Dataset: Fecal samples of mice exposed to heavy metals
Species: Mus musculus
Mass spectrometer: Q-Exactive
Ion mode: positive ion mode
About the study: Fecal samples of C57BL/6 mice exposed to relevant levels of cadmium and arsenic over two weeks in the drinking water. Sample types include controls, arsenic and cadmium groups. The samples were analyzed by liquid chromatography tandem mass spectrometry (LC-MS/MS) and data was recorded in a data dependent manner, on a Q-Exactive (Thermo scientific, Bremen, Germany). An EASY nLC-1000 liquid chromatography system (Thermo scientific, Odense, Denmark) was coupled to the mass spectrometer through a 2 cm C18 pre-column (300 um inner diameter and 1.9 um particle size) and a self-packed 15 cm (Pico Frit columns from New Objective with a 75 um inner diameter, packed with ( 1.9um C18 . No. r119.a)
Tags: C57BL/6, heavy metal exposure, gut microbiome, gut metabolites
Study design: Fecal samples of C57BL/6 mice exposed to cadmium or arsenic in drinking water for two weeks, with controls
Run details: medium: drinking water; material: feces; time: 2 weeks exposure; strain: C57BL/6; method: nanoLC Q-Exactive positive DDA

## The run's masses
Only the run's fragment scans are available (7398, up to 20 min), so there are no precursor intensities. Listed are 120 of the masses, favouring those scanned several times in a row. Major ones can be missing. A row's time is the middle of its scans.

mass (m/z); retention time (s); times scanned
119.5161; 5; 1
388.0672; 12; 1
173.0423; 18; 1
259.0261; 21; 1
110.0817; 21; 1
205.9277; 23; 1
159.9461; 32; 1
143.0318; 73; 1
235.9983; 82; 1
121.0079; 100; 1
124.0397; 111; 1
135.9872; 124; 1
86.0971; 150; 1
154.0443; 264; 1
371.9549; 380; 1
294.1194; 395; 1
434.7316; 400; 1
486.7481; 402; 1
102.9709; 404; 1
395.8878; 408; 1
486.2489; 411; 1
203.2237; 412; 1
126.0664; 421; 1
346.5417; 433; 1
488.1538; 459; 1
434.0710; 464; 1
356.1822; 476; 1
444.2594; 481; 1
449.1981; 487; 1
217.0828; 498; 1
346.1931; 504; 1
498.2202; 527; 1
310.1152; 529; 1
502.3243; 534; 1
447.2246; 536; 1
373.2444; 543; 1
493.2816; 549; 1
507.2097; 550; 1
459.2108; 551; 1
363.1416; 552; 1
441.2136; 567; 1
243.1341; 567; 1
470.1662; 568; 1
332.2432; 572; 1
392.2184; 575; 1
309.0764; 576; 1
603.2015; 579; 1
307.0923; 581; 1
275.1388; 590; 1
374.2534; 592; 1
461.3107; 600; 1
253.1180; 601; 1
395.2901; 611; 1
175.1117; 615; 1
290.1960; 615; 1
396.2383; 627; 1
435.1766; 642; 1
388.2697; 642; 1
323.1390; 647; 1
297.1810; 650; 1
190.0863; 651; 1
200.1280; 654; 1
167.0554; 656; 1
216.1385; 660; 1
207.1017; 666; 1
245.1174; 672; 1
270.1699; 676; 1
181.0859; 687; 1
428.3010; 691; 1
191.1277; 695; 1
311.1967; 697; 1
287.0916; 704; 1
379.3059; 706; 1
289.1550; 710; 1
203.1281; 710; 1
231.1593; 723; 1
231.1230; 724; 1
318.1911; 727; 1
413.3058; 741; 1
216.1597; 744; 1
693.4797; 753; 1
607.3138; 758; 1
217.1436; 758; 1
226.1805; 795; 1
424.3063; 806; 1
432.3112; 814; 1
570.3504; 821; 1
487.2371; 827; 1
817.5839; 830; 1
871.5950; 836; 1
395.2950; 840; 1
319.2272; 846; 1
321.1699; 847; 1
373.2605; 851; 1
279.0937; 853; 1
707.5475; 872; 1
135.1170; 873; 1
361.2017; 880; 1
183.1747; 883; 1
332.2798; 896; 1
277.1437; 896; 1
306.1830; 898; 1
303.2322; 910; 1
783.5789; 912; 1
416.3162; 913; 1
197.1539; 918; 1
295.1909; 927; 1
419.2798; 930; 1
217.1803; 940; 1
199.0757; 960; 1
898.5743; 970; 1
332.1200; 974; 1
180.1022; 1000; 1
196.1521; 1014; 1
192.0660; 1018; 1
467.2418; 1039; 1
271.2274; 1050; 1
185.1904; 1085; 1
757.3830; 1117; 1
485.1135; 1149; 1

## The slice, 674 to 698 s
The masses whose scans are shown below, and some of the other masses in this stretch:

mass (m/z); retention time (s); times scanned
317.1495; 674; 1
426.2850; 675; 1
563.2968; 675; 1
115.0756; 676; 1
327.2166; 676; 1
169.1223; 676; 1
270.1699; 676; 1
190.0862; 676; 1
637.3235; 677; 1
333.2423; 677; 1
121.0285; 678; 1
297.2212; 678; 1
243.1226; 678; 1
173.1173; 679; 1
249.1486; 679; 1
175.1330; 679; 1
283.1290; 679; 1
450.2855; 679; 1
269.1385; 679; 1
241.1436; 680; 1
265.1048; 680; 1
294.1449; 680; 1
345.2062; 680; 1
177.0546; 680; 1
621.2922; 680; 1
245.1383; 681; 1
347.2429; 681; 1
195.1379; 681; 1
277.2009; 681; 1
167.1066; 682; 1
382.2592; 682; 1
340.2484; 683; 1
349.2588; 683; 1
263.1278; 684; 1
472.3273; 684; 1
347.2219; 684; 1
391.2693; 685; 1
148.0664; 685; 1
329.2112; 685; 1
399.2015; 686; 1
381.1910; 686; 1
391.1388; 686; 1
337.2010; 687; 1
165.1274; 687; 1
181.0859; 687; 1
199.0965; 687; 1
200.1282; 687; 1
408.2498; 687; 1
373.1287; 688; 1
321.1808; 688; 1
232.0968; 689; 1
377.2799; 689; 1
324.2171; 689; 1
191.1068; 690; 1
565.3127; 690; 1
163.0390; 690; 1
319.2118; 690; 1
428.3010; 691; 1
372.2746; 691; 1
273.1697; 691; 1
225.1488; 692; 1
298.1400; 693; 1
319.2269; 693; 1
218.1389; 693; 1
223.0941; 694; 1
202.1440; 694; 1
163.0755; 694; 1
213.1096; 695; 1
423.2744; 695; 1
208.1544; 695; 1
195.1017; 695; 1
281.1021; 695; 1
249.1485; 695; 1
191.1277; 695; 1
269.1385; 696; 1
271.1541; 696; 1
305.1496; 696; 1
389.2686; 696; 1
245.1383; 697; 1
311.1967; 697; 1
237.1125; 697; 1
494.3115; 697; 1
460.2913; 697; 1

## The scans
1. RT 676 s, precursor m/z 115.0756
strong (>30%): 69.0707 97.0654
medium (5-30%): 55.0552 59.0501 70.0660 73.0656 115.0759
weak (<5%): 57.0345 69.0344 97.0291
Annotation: Composition C6H11O2+; not identified further. Likely class: Lactones.
Assigned peaks: 55.0552 C4H7+ (loss of C2H4O2); 57.0345 C3H5O+ (loss of C3H6O); 59.0501 C3H7O+ (loss of C3H4O); 69.0344 C4H5O+ (loss of C2H6O); 69.0707 C5H9+ (loss of CH2O2); 73.0656 C4H9O+ (loss of C2H2O); 97.0654 C6H9O+ (loss of H2O); 115.0759 C6H11O2+ precursor

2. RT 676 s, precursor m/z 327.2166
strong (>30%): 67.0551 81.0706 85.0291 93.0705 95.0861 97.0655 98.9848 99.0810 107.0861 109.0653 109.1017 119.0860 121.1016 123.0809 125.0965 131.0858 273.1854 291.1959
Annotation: Likely formula C18H30O5 ([M+H]+, ion C18H31O5+).
Assigned peaks: 67.0551 C5H7+; 81.0706 C6H9+; 85.0291 C4H5O2+; 93.0705 C7H9+; 95.0861 C7H11+; 97.0655 C6H9O+; 99.0810 C6H11O+; 107.0861 C8H11+; 109.0653 C7H9O+; 109.1017 C8H13+; 119.0860 C9H11+; 121.1016 C9H13+; 123.0809 C8H11O+; 125.0965 C8H13O+; 131.0858 C10H11+; 273.1854 C18H25O2+ (loss of 3 H2O); 291.1959 C18H27O3+ (loss of 2 H2O)

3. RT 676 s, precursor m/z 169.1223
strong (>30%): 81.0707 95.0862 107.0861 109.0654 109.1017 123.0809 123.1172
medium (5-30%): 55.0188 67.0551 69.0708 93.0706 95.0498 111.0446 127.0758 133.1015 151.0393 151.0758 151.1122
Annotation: Composition C10H17O2+; not identified further.
Assigned peaks: 55.0188 C3H3O+; 67.0551 C5H7+; 69.0708 C5H9+; 81.0707 C6H9+ (loss of C4H8O2); 93.0706 C7H9+ (loss of C3H8O2); 95.0498 C6H7O+ (loss of C4H10O); 95.0862 C7H11+ (loss of C3H6O2); 107.0861 C8H11+ (loss of C2H6O2); 109.0654 C7H9O+ (loss of C3H8O); 109.1017 C8H13+ (loss of C2H4O2); 111.0446 C6H7O2+ (loss of C4H10); 123.0809 C8H11O+ (loss of C2H6O); 123.1172 C9H15+ (loss of CH2O2); 127.0758 C7H11O2+ (loss of C3H6); 133.1015 C10H13+ (loss of 2 H2O); 151.1122 C10H15O+ (loss of H2O)

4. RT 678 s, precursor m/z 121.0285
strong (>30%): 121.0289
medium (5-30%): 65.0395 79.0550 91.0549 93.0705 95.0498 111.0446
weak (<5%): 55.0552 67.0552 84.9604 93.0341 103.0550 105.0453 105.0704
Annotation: Composition C7H5O2+; not identified further.

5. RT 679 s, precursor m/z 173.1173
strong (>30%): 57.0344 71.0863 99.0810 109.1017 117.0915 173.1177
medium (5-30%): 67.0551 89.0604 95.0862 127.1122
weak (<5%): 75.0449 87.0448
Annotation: Composition C9H17O3+; not identified further. This scan alone may not settle the call.
Assigned peaks: 57.0344 C3H5O+; 67.0551 C5H7+; 71.0863 C5H11+; 75.0449 C3H7O2+ (loss of C6H10O); 87.0448 C4H7O2+ (loss of C5H10O); 89.0604 C4H9O2+ (loss of C5H8O); 95.0862 C7H11+ (loss of C2H6O3); 99.0810 C6H11O+ (loss of C3H6O2); 109.1017 C8H13+ (loss of CH2O2 + H2O); 117.0915 C6H13O2+ (loss of C3H4O); 127.1122 C8H15O+ (loss of CH2O2); 173.1177 C9H17O3+ precursor

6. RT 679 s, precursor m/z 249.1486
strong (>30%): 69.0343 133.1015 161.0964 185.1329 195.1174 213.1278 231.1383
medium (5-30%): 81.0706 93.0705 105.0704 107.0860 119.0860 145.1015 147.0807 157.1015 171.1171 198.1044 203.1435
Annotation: Likely formula C15H20O3 ([M+H]+, ion C15H21O3+).
Assigned peaks: 69.0343 C4H5O+; 81.0706 C6H9+; 93.0705 C7H9+; 105.0704 C8H9+; 107.0860 C8H11+; 119.0860 C9H11+; 133.1015 C10H13+; 145.1015 C11H13+; 147.0807 C10H11O+; 157.1015 C12H13+ (loss of C3H8O3); 161.0964 C11H13O+ (loss of C4H8O2); 171.1171 C13H15+ (loss of C2H6O3); 185.1329 C14H17+ (loss of CH2O2 + H2O); 195.1174 C15H15+ (loss of 3 H2O); 198.1044 C14H14O+•; 203.1435 C14H19O+ (loss of CH2O2); 213.1278 C15H17O+ (loss of 2 H2O); 231.1383 C15H19O2+ (loss of H2O)

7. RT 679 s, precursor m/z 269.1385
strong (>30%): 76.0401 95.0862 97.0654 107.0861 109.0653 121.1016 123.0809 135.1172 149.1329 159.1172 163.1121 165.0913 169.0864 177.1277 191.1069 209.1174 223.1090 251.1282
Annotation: Best ion formula, uncertain: C14H21O5+.
Assigned peaks: 95.0862 C7H11+; 97.0654 C6H9O+; 107.0861 C8H11+; 109.0653 C7H9O+; 121.1016 C9H13+; 123.0809 C8H11O+; 135.1172 C10H15+; 149.1329 C11H17+; 159.1172 C12H15+; 163.1121 C11H15O+; 165.0913 C10H13O2+; 169.0864 C9H13O3+; 177.1277 C12H17O+ (loss of C2H4O4); 191.1069 C12H15O2+ (loss of C2H6O3); 209.1174 C12H17O3+ (loss of C2H4O2); 251.1282 C14H19O4+ (loss of H2O)

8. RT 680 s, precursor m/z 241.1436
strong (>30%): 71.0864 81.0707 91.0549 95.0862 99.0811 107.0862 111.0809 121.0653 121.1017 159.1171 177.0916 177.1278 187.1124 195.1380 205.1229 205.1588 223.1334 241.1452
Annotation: Likely formula C13H20O4 ([M+H]+, ion C13H21O4+).
Assigned peaks: 71.0864 C5H11+; 81.0707 C6H9+; 91.0549 C7H7+; 95.0862 C7H11+; 99.0811 C6H11O+; 107.0862 C8H11+; 111.0809 C7H11O+; 121.0653 C8H9O+; 121.1017 C9H13+; 159.1171 C12H15+; 177.0916 C11H13O2+; 177.1278 C12H17O+ (loss of CH2O2 + H2O); 187.1124 C13H15O+ (loss of 3 H2O); 195.1380 C12H19O2+ (loss of CH2O2); 205.1229 C13H17O2+ (loss of 2 H2O); 223.1334 C13H19O3+ (loss of H2O); 241.1452 C13H21O4+ precursor

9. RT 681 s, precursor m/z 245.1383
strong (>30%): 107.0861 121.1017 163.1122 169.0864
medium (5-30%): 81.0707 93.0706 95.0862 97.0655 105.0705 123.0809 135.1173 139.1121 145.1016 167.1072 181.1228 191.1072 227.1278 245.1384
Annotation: Likely formula C12H20O5 ([M+H]+, ion C12H21O5+).
Assigned peaks: 81.0707 C6H9+; 93.0706 C7H9+; 95.0862 C7H11+; 97.0655 C6H9O+; 105.0705 C8H9+; 107.0861 C8H11+; 121.1017 C9H13+; 123.0809 C8H11O+; 135.1173 C10H15+; 139.1121 C9H15O+; 145.1016 C11H13+; 163.1122 C11H15O+; 167.1072 C10H15O2+ (loss of C2H6O3); 169.0864 C9H13O3+ (loss of C3H8O2); 181.1228 C11H17O2+ (loss of CH2O2 + H2O); 191.1072 C12H15O2+ (loss of 3 H2O); 227.1278 C12H19O4+ (loss of H2O); 245.1384 C12H21O5+ precursor

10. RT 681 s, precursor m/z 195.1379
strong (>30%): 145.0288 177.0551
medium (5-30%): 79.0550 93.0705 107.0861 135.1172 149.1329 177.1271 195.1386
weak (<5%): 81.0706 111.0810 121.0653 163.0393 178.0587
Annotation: Composition C12H19O2+; not identified further. Some main peaks are unassigned, so the spectrum may be mixed.

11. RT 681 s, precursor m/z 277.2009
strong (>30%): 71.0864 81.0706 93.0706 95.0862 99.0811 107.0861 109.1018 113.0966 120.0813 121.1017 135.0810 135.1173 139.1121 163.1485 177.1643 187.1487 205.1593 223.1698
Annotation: Precursor loses 3 H2O to 223.1698. Tentative formulas, best first: C14H29O5+, score 0.78. If right, neutral C14H28O5, [M+H]+. If C14H29O5+: fragment formulas: 223.1698 C14H23O2+, 205.1593 C14H21O+, 187.1487 C14H19+, 177.1643 C13H21+, 163.1485 C12H19+, 139.1121 C9H15O+, 135.1173 C10H15+, 135.0810 C9H11O+, 121.1017 C9H13+, 113.0966 C7H13O+, 109.1018 C8H13+, 107.0861 C8H11+, 99.0811 C6H11O+, 95.0862 C7H11+, 93.0706 C7H9+, 81.0706 C6H9+, 71.0864 C5H11+.

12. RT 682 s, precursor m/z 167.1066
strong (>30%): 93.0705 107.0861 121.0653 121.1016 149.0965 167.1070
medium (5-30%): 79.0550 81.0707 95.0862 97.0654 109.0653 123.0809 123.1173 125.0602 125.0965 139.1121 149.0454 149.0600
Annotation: Composition C10H15O2+; not identified further.
Assigned peaks: 79.0550 C6H7+ (loss of C4H8O2); 81.0707 C6H9+ (loss of C4H6O2); 93.0705 C7H9+ (loss of C3H6O2); 95.0862 C7H11+ (loss of C3H4O2); 97.0654 C6H9O+ (loss of C4H6O); 107.0861 C8H11+ (loss of C2H4O2); 109.0653 C7H9O+ (loss of C3H6O); 121.0653 C8H9O+ (loss of C2H6O); 121.1016 C9H13+ (loss of CH2O2); 123.0809 C8H11O+ (loss of C2H4O); 123.1173 C9H15+ (loss of CO2); 125.0602 C7H9O2+ (loss of C3H6); 125.0965 C8H13O+ (loss of C2H2O); 139.1121 C9H15O+ (loss of CO); 149.0965 C10H13O+ (loss of H2O); 167.1070 C10H15O2+ precursor

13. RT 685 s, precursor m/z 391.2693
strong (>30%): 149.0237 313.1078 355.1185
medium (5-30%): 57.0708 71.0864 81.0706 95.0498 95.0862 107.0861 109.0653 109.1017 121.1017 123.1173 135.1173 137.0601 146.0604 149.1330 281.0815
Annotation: Best ion formula, uncertain: C20H39O7+. Another ion of the same compound would help confirm this.
Assigned peaks: 57.0708 C4H9+; 71.0864 C5H11+; 81.0706 C6H9+; 95.0498 C6H7O+; 95.0862 C7H11+; 107.0861 C8H11+; 109.0653 C7H9O+; 109.1017 C8H13+; 121.1017 C9H13+; 123.1173 C9H15+; 135.1173 C10H15+; 137.0601 C8H9O2+; 149.0237 C8H5O3+; 149.1330 C11H17+

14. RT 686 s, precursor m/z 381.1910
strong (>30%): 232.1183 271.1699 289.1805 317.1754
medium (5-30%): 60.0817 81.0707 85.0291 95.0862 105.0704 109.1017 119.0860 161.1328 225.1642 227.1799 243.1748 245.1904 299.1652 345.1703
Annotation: Likely formula C20H28O7 ([M+H]+, ion C20H29O7+).
Assigned peaks: 81.0707 C6H9+; 85.0291 C4H5O2+; 95.0862 C7H11+; 105.0704 C8H9+; 109.1017 C8H13+; 119.0860 C9H11+; 161.1328 C12H17+; 225.1642 C17H21+; 227.1799 C17H23+; 243.1748 C17H23O+; 245.1904 C17H25O+; 271.1699 C18H23O2+; 289.1805 C18H25O3+ (loss of C2H4O4); 299.1652 C19H23O3+; 317.1754 C19H25O4+ (loss of CH2O2 + H2O); 345.1703 C20H25O5+ (loss of 2 H2O)

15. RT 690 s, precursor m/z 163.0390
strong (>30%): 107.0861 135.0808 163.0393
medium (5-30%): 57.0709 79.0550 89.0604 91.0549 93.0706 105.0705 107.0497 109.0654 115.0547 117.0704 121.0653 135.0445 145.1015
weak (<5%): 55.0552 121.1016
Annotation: Likely formula C9H6O3 ([M+H]+, ion C9H7O3+).

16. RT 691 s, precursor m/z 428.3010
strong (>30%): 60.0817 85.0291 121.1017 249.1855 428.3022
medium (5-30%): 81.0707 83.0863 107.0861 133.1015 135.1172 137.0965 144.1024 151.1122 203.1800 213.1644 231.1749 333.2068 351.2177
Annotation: acylcarnitine; CAR 16:2;O2; C23H41NO6; [M+H]+.
Assigned peaks: 60.0817 C3H10N+; 81.0707 C6H9+; 83.0863 C6H11+; 85.0291 C4H5O2+; 107.0861 C8H11+; 121.1017 C9H13+; 133.1015 C10H13+; 135.1172 C10H15+; 137.0965 C9H13O+; 144.1024 C7H14NO2+; 151.1122 C10H15O+; 203.1800 C15H23+; 213.1644 C16H21+; 231.1749 C16H23O+; 249.1855 C16H25O2+; 333.2068 C20H29O4+; 351.2177 C20H31O5+; 428.3022 C23H42NO6+ precursor

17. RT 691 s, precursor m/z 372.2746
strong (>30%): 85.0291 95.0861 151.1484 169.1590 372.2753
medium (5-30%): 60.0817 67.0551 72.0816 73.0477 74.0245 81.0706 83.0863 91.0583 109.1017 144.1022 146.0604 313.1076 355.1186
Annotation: CAR 13:1;O, C20H37NO5, [M+H]+; acylcarnitine by its class-specific fragments.
Assigned peaks: 60.0817 C3H10N+; 67.0551 C5H7+; 72.0816 C4H10N+; 74.0245 C2H4NO2+; 81.0706 C6H9+; 83.0863 C6H11+; 85.0291 C4H5O2+; 95.0861 C7H11+; 109.1017 C8H13+; 144.1022 C7H14NO2+; 146.0604 C9H8NO+; 151.1484 C11H19+; 169.1590 C11H21O+; 372.2753 C20H38NO5+ precursor

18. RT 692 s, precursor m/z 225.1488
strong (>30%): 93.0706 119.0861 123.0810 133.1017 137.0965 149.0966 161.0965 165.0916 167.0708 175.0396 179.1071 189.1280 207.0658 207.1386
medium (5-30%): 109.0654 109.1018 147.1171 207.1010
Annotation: Likely formula C13H20O3 ([M+H]+, ion C13H21O3+).
Assigned peaks: 93.0706 C7H9+; 109.0654 C7H9O+; 109.1018 C8H13+; 119.0861 C9H11+; 123.0810 C8H11O+; 133.1017 C10H13+ (loss of C3H8O3); 137.0965 C9H13O+ (loss of C4H8O2); 147.1171 C11H15+ (loss of C2H6O3); 149.0966 C10H13O+ (loss of C3H8O2); 161.0965 C11H13O+; 165.0916 C10H13O2+ (loss of C3H8O); 167.0708 C9H11O3+ (loss of C4H10); 179.1071 C11H15O2+ (loss of C2H6O); 189.1280 C13H17O+ (loss of 2 H2O); 207.1386 C13H19O2+ (loss of H2O)

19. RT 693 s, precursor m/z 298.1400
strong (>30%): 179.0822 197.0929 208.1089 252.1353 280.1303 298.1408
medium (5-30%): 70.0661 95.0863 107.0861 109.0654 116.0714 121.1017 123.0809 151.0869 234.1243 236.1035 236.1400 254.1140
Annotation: Likely formula C13H19N3O5 ([M+H]+, ion C13H20N3O5+).
Assigned peaks: 70.0661 C4H8N+; 95.0863 C7H11+; 107.0861 C8H11+; 109.0654 C7H9O+; 116.0714 C5H10NO2+; 121.1017 C9H13+; 123.0809 C8H11O+; 151.0869 C8H11N2O+; 179.0822 C9H11N2O2+; 197.0929 C9H13N2O3+; 208.1089 C10H14N3O2+ (loss of C3H6O3); 234.1243 C12H16N3O2+ (loss of CH2O2 + H2O); 236.1035 C11H14N3O3+ (loss of C2H6O2); 236.1400 C12H18N3O2+ (loss of CH2O3); 252.1353 C12H18N3O3+ (loss of CH2O2); 254.1140 C11H16N3O4+ (loss of C2H4O); 280.1303 C13H18N3O4+ (loss of H2O); 298.1408 C13H20N3O5+ precursor

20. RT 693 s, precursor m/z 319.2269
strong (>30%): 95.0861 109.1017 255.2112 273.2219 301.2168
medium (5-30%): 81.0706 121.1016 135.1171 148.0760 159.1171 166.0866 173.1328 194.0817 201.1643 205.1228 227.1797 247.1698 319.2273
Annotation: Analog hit: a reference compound | CC1(C(=O)O)CCCC2(C)C1CCC13CC(CCC21)C1(CO)OC31 | [M+H-H2O]+ | delta +2.0157 | +H2. 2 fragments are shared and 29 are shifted. That gives C20H31O3+. The link is tentative.
Assigned peaks: 81.0706 C6H9+; 95.0861 C7H11+; 109.1017 C8H13+; 121.1016 C9H13+; 135.1171 C10H15+; 159.1171 C12H15+; 173.1328 C13H17+; 201.1643 C15H21+; 205.1228 C13H17O2+; 227.1797 C17H23+ (loss of C3H8O3); 255.2112 C19H27+ (loss of CH2O2 + H2O); 273.2219 C19H29O+ (loss of CH2O2); 301.2168 C20H29O2+ (loss of H2O); 319.2273 C20H31O3+ precursor

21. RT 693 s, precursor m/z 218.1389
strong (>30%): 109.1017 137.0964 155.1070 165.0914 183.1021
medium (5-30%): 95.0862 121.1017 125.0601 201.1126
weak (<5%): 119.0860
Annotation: Composition C10H20NO4+; not identified further.
Assigned peaks: 95.0862 C7H11+; 109.1017 C8H13+; 119.0860 C9H11+; 121.1017 C9H13+; 125.0601 C7H9O2+; 137.0964 C9H13O+; 155.1070 C9H15O2+ (loss of CH5NO2); 165.0914 C10H13O2+ (loss of 2 H2O + NH3); 183.1021 C10H15O3+ (loss of H2O + NH3); 201.1126 C10H17O4+ (loss of NH3)

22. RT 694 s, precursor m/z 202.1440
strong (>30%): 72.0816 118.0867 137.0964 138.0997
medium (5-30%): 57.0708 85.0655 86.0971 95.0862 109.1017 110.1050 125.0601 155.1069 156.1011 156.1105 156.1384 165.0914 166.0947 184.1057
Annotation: Likely formula C10H19NO3 ([M+H]+, ion C10H20NO3+).
Assigned peaks: 57.0708 C4H9+; 72.0816 C4H10N+; 85.0655 C5H9O+; 86.0971 C5H12N+; 95.0862 C7H11+; 109.1017 C8H13+ (loss of C2H7NO3); 118.0867 C5H12NO2+ (loss of C5H8O); 125.0601 C7H9O2+; 137.0964 C9H13O+; 155.1069 C9H15O2+ (loss of CH5NO); 156.1384 C9H18NO+ (loss of CH2O2)

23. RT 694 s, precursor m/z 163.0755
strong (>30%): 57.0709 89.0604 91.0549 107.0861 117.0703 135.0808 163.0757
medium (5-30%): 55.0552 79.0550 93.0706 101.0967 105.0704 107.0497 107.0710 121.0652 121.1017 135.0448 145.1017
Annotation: Composition C10H11O2+; not identified further.
Assigned peaks: 55.0552 C4H7+; 79.0550 C6H7+ (loss of C4H4O2); 91.0549 C7H7+ (loss of C3H4O2); 93.0706 C7H9+ (loss of C3H2O2); 105.0704 C8H9+ (loss of C2H2O2); 107.0497 C7H7O+ (loss of C3H4O); 107.0861 C8H11+ (loss of C2O2); 117.0703 C9H9+ (loss of CH2O2); 121.0652 C8H9O+ (loss of C2H2O); 135.0448 C8H7O2+ (loss of C2H4); 135.0808 C9H11O+ (loss of CO); 163.0757 C10H11O2+ precursor

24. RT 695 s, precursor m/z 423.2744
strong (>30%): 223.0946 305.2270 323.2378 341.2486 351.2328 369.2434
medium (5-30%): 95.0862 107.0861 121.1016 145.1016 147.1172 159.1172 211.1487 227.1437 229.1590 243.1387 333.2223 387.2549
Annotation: Likely formula C24H38O6 ([M+H]+, ion C24H39O6+). Likely class: Steroids and steroid derivatives.
Candidates for C24H38O6 [M+H]+, with the chance of each: CC(CCC(=O)O)C1CCC2C3C(=O)C(O)C4CC(O)CCC4(C)C3CC(O)C12C: 0.09; CC(CCC(=O)O)C1CCC2C3C(O)CC4CC(O)CCC4(C)C3C(=O)C(O)C12C: 0.08; none of these: 0.83
Assigned peaks: 95.0862 C7H11+; 107.0861 C8H11+; 121.1016 C9H13+; 145.1016 C11H13+; 147.1172 C11H15+; 159.1172 C12H15+; 211.1487 C16H19+; 227.1437 C16H19O+; 229.1590 C16H21O+; 305.2270 C23H29+; 323.2378 C23H31O+; 333.2223 C24H29O+; 341.2486 C23H33O2+; 351.2328 C24H31O2+; 369.2434 C24H33O3+ (loss of 3 H2O); 387.2549 C24H35O4+ (loss of 2 H2O)

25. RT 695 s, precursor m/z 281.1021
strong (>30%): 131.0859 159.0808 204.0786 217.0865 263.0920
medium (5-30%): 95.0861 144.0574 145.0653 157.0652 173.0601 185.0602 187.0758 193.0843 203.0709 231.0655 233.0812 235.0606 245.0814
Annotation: Likely formula C14H16O6 ([M+H]+, ion C14H17O6+).
Assigned peaks: 95.0861 C7H11+; 131.0859 C10H11+; 145.0653 C10H9O+; 157.0652 C11H9O+; 159.0808 C11H11O+; 173.0601 C11H9O2+; 185.0602 C12H9O2+; 187.0758 C12H11O2+ (loss of C2H6O4); 203.0709 C12H11O3+ (loss of C2H6O3); 204.0786 C12H12O3+•; 217.0865 C13H13O3+ (loss of CH2O2 + H2O); 231.0655 C13H11O4+; 233.0812 C13H13O4+ (loss of CH4O2); 235.0606 C12H11O5+ (loss of C2H6O); 245.0814 C14H13O4+ (loss of 2 H2O); 263.0920 C14H15O5+ (loss of H2O)

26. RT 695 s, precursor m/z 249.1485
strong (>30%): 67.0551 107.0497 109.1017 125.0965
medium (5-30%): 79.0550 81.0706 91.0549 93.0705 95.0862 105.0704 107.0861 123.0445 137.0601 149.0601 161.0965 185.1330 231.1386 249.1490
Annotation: Composition C15H21O3+; not identified further.
Assigned peaks: 67.0551 C5H7+; 79.0550 C6H7+; 81.0706 C6H9+; 91.0549 C7H7+; 93.0705 C7H9+; 95.0862 C7H11+; 105.0704 C8H9+; 107.0497 C7H7O+; 107.0861 C8H11+; 109.1017 C8H13+; 123.0445 C7H7O2+; 125.0965 C8H13O+; 137.0601 C8H9O2+; 149.0601 C9H9O2+; 161.0965 C11H13O+ (loss of C4H8O2); 185.1330 C14H17+ (loss of CH2O2 + H2O); 231.1386 C15H19O2+ (loss of H2O); 249.1490 C15H21O3+ precursor

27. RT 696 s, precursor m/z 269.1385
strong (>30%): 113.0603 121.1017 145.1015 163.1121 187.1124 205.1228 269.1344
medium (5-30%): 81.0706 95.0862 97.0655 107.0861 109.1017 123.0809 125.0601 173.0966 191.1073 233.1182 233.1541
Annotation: Composition C14H21O5+; not identified further.
Assigned peaks: 81.0706 C6H9+; 95.0862 C7H11+; 97.0655 C6H9O+; 107.0861 C8H11+; 109.1017 C8H13+; 113.0603 C6H9O2+; 121.1017 C9H13+; 123.0809 C8H11O+; 125.0601 C7H9O2+; 145.1015 C11H13+; 163.1121 C11H15O+; 173.0966 C12H13O+; 187.1124 C13H15O+; 191.1073 C12H15O2+ (loss of C2H6O3); 205.1228 C13H17O2+ (loss of CH2O2 + H2O); 233.1182 C14H17O3+ (loss of 2 H2O)

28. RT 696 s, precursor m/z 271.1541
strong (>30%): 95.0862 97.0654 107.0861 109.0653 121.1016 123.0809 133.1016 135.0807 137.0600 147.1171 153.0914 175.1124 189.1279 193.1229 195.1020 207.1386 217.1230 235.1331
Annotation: Best ion formula, uncertain: C14H23O5+.
Assigned peaks: 95.0862 C7H11+; 97.0654 C6H9O+; 107.0861 C8H11+; 109.0653 C7H9O+; 121.1016 C9H13+; 123.0809 C8H11O+; 133.1016 C10H13+; 135.0807 C9H11O+; 137.0600 C8H9O2+; 147.1171 C11H15+; 153.0914 C9H13O2+; 175.1124 C12H15O+; 189.1279 C13H17O+; 193.1229 C12H17O2+ (loss of C2H6O3); 195.1020 C11H15O3+ (loss of C3H8O2); 207.1386 C13H19O2+ (loss of CH2O2 + H2O); 217.1230 C14H17O2+ (loss of 3 H2O); 235.1331 C14H19O3+ (loss of 2 H2O)

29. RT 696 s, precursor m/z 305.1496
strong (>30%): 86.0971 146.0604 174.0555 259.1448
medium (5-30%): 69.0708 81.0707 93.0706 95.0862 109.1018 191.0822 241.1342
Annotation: Likely formula C16H20N2O4 ([M+H]+, ion C16H21N2O4+). Likely class: Carboxylic acids and derivatives.
Candidates for C16H20N2O4 [M+H]+, with the chance of each: CCC(C)C(NC(=O)CC1C(=O)Nc2ccccc21)C(=O)O (in silico): 0.12; none of these: 0.88
Assigned peaks: 69.0708 C5H9+; 81.0707 C6H9+; 86.0971 C5H12N+; 93.0706 C7H9+; 95.0862 C7H11+; 109.1018 C8H13+; 146.0604 C9H8NO+; 174.0555 C10H8NO2+; 191.0822 C10H11N2O2+; 241.1342 C15H17N2O+ (loss of CH2O2 + H2O); 259.1448 C15H19N2O2+ (loss of CH2O2)

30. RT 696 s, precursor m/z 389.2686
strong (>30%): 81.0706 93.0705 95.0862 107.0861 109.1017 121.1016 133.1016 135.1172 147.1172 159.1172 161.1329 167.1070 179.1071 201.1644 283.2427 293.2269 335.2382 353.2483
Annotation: Level 3: related to the [M+H-H2O]+ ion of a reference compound, CC(C(O)CC(=O)O)C1CCC2C3C(O)CC4CC(O)CCC4(C)C3CCC12C, with -H2 (-2.0157 Da). 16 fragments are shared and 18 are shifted. Ion formula C24H37O4+. The scaffold is a hypothesis.
Assigned peaks: 93.0705 C7H9+; 95.0862 C7H11+; 107.0861 C8H11+; 109.1017 C8H13+; 121.1016 C9H13+; 133.1016 C10H13+; 135.1172 C10H15+; 147.1172 C11H15+; 159.1172 C12H15+; 161.1329 C12H17+; 167.1070 C10H15O2+; 179.1071 C11H15O2+; 201.1644 C15H21+; 283.2427 C21H31+; 293.2269 C22H29+; 335.2382 C24H31O+ (loss of 3 H2O); 353.2483 C24H33O2+ (loss of 2 H2O)

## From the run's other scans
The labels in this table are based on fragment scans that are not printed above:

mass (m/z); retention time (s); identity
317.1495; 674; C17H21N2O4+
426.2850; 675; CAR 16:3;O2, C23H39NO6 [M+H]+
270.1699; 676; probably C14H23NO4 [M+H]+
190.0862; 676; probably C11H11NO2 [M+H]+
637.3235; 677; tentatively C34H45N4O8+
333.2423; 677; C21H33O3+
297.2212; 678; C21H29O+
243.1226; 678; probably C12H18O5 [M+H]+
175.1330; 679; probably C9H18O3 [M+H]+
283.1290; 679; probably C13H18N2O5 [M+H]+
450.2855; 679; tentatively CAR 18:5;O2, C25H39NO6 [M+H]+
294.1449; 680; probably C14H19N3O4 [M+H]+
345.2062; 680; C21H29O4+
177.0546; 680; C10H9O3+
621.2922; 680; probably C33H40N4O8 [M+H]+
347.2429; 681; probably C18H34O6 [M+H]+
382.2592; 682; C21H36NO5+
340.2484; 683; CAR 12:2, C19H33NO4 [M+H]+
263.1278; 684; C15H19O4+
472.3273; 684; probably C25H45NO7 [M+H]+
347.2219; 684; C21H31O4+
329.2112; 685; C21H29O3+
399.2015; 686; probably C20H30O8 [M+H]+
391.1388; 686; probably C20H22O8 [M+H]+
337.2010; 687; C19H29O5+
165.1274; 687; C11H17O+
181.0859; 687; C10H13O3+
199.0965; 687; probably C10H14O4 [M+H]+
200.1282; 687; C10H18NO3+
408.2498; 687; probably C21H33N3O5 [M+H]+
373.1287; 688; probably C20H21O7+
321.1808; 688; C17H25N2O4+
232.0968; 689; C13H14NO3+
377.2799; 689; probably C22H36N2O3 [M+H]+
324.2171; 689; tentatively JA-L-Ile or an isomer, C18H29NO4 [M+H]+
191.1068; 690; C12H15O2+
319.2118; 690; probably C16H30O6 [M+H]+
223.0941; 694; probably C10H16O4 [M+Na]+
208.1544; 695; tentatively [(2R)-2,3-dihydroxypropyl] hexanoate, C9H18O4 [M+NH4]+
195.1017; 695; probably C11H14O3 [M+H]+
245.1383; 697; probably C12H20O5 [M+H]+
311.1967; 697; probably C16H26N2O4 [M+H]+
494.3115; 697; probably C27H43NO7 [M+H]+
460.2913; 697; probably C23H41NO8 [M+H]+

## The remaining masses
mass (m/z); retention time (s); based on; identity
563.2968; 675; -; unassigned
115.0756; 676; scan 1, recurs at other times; C6H11O2+ (perhaps background, or a peak's tail)
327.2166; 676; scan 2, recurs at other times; probably C18H30O5 [M+H]+ (perhaps background, or a peak's tail)
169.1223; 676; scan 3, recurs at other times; C10H17O2+ (perhaps background, or a peak's tail)
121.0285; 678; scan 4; probably C7H5O2+
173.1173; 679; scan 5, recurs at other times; probably C9H17O3+ (perhaps background, or a peak's tail)
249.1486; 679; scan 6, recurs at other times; probably C15H20O3 [M+H]+ (perhaps background, or a peak's tail)
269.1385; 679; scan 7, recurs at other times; tentatively C14H21O5+ (perhaps background, or a peak's tail)
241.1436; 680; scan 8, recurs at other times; probably C13H20O4 [M+H]+ (perhaps background, or a peak's tail)
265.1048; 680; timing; probably [M+Na]+ of the molecule that gives 243.1226 (C12H18O5)
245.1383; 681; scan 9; probably C12H20O5 [M+H]+
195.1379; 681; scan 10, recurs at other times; probably C12H19O2+ (the spectrum may be mixed) (perhaps background, or a peak's tail)
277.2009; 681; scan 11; unassigned
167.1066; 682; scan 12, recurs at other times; C10H15O2+ (perhaps background, or a peak's tail)
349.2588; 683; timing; probably [2M+H]+ of the molecule that gives 175.1330 (C9H18O3)
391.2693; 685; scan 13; tentatively C20H39O7+
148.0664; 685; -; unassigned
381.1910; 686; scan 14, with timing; probably [M+H-H2O]+ of the molecule that gives 399.2015 (C20H30O8)
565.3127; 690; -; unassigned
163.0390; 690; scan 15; probably C9H6O3 [M+H]+
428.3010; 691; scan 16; CAR 16:2;O2, C23H41NO6 [M+H]+
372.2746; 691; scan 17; CAR 13:1;O, C20H37NO5 [M+H]+
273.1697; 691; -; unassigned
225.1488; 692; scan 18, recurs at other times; probably C13H20O3 [M+H]+ (perhaps background, or a peak's tail)
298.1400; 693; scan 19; probably C13H19N3O5 [M+H]+
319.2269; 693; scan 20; C20H31O3+
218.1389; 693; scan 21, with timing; probably [M+NH4]+ of the molecule that gives 223.0941 (C10H16O4)
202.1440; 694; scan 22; probably C10H19NO3 [M+H]+
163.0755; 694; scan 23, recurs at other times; C10H11O2+ (perhaps background, or a peak's tail)
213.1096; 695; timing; probably [M+Na]+ of the molecule that gives 208.1544 (tentatively [(2R)-2,3-dihydroxypropyl] hexanoate)
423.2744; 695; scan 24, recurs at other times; probably C24H38O6 [M+H]+ (perhaps background, or a peak's tail)
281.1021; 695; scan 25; probably C14H16O6 [M+H]+
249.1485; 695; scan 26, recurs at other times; C15H21O3+ (perhaps background, or a peak's tail)
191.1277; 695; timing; probably [M+H]+ of the molecule that gives 208.1544 (tentatively [(2R)-2,3-dihydroxypropyl] hexanoate)
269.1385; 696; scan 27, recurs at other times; C14H21O5+ (perhaps background, or a peak's tail)
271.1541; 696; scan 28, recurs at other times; tentatively C14H23O5+ (perhaps background, or a peak's tail)
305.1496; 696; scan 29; probably C16H20N2O4 [M+H]+
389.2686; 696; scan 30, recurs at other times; C24H37O4+ (perhaps background, or a peak's tail)
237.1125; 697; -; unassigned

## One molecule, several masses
- At 678 s, 2 masses probably come from one molecule, C12H18O5: 243.1226 [M+H]+ and 265.1048 [M+Na]+.
- At 679 s, 2 masses probably come from one molecule, C9H18O3: 175.1330 [M+H]+ and 349.2588 [2M+H]+.
- At 686 s, 2 masses probably come from one molecule, C20H30O8: 399.2015 [M+H]+ and 381.1910 [M+H-H2O]+.
- At 694 s, 2 masses probably come from one molecule, C10H16O4: 223.0941 [M+Na]+ and 218.1389 [M+NH4]+.
- At 695 s, 3 masses probably come from one molecule, tentatively [(2R)-2,3-dihydroxypropyl] hexanoate (C9H18O4): 208.1544 [M+NH4]+, 191.1277 [M+H]+ and 213.1096 [M+Na]+.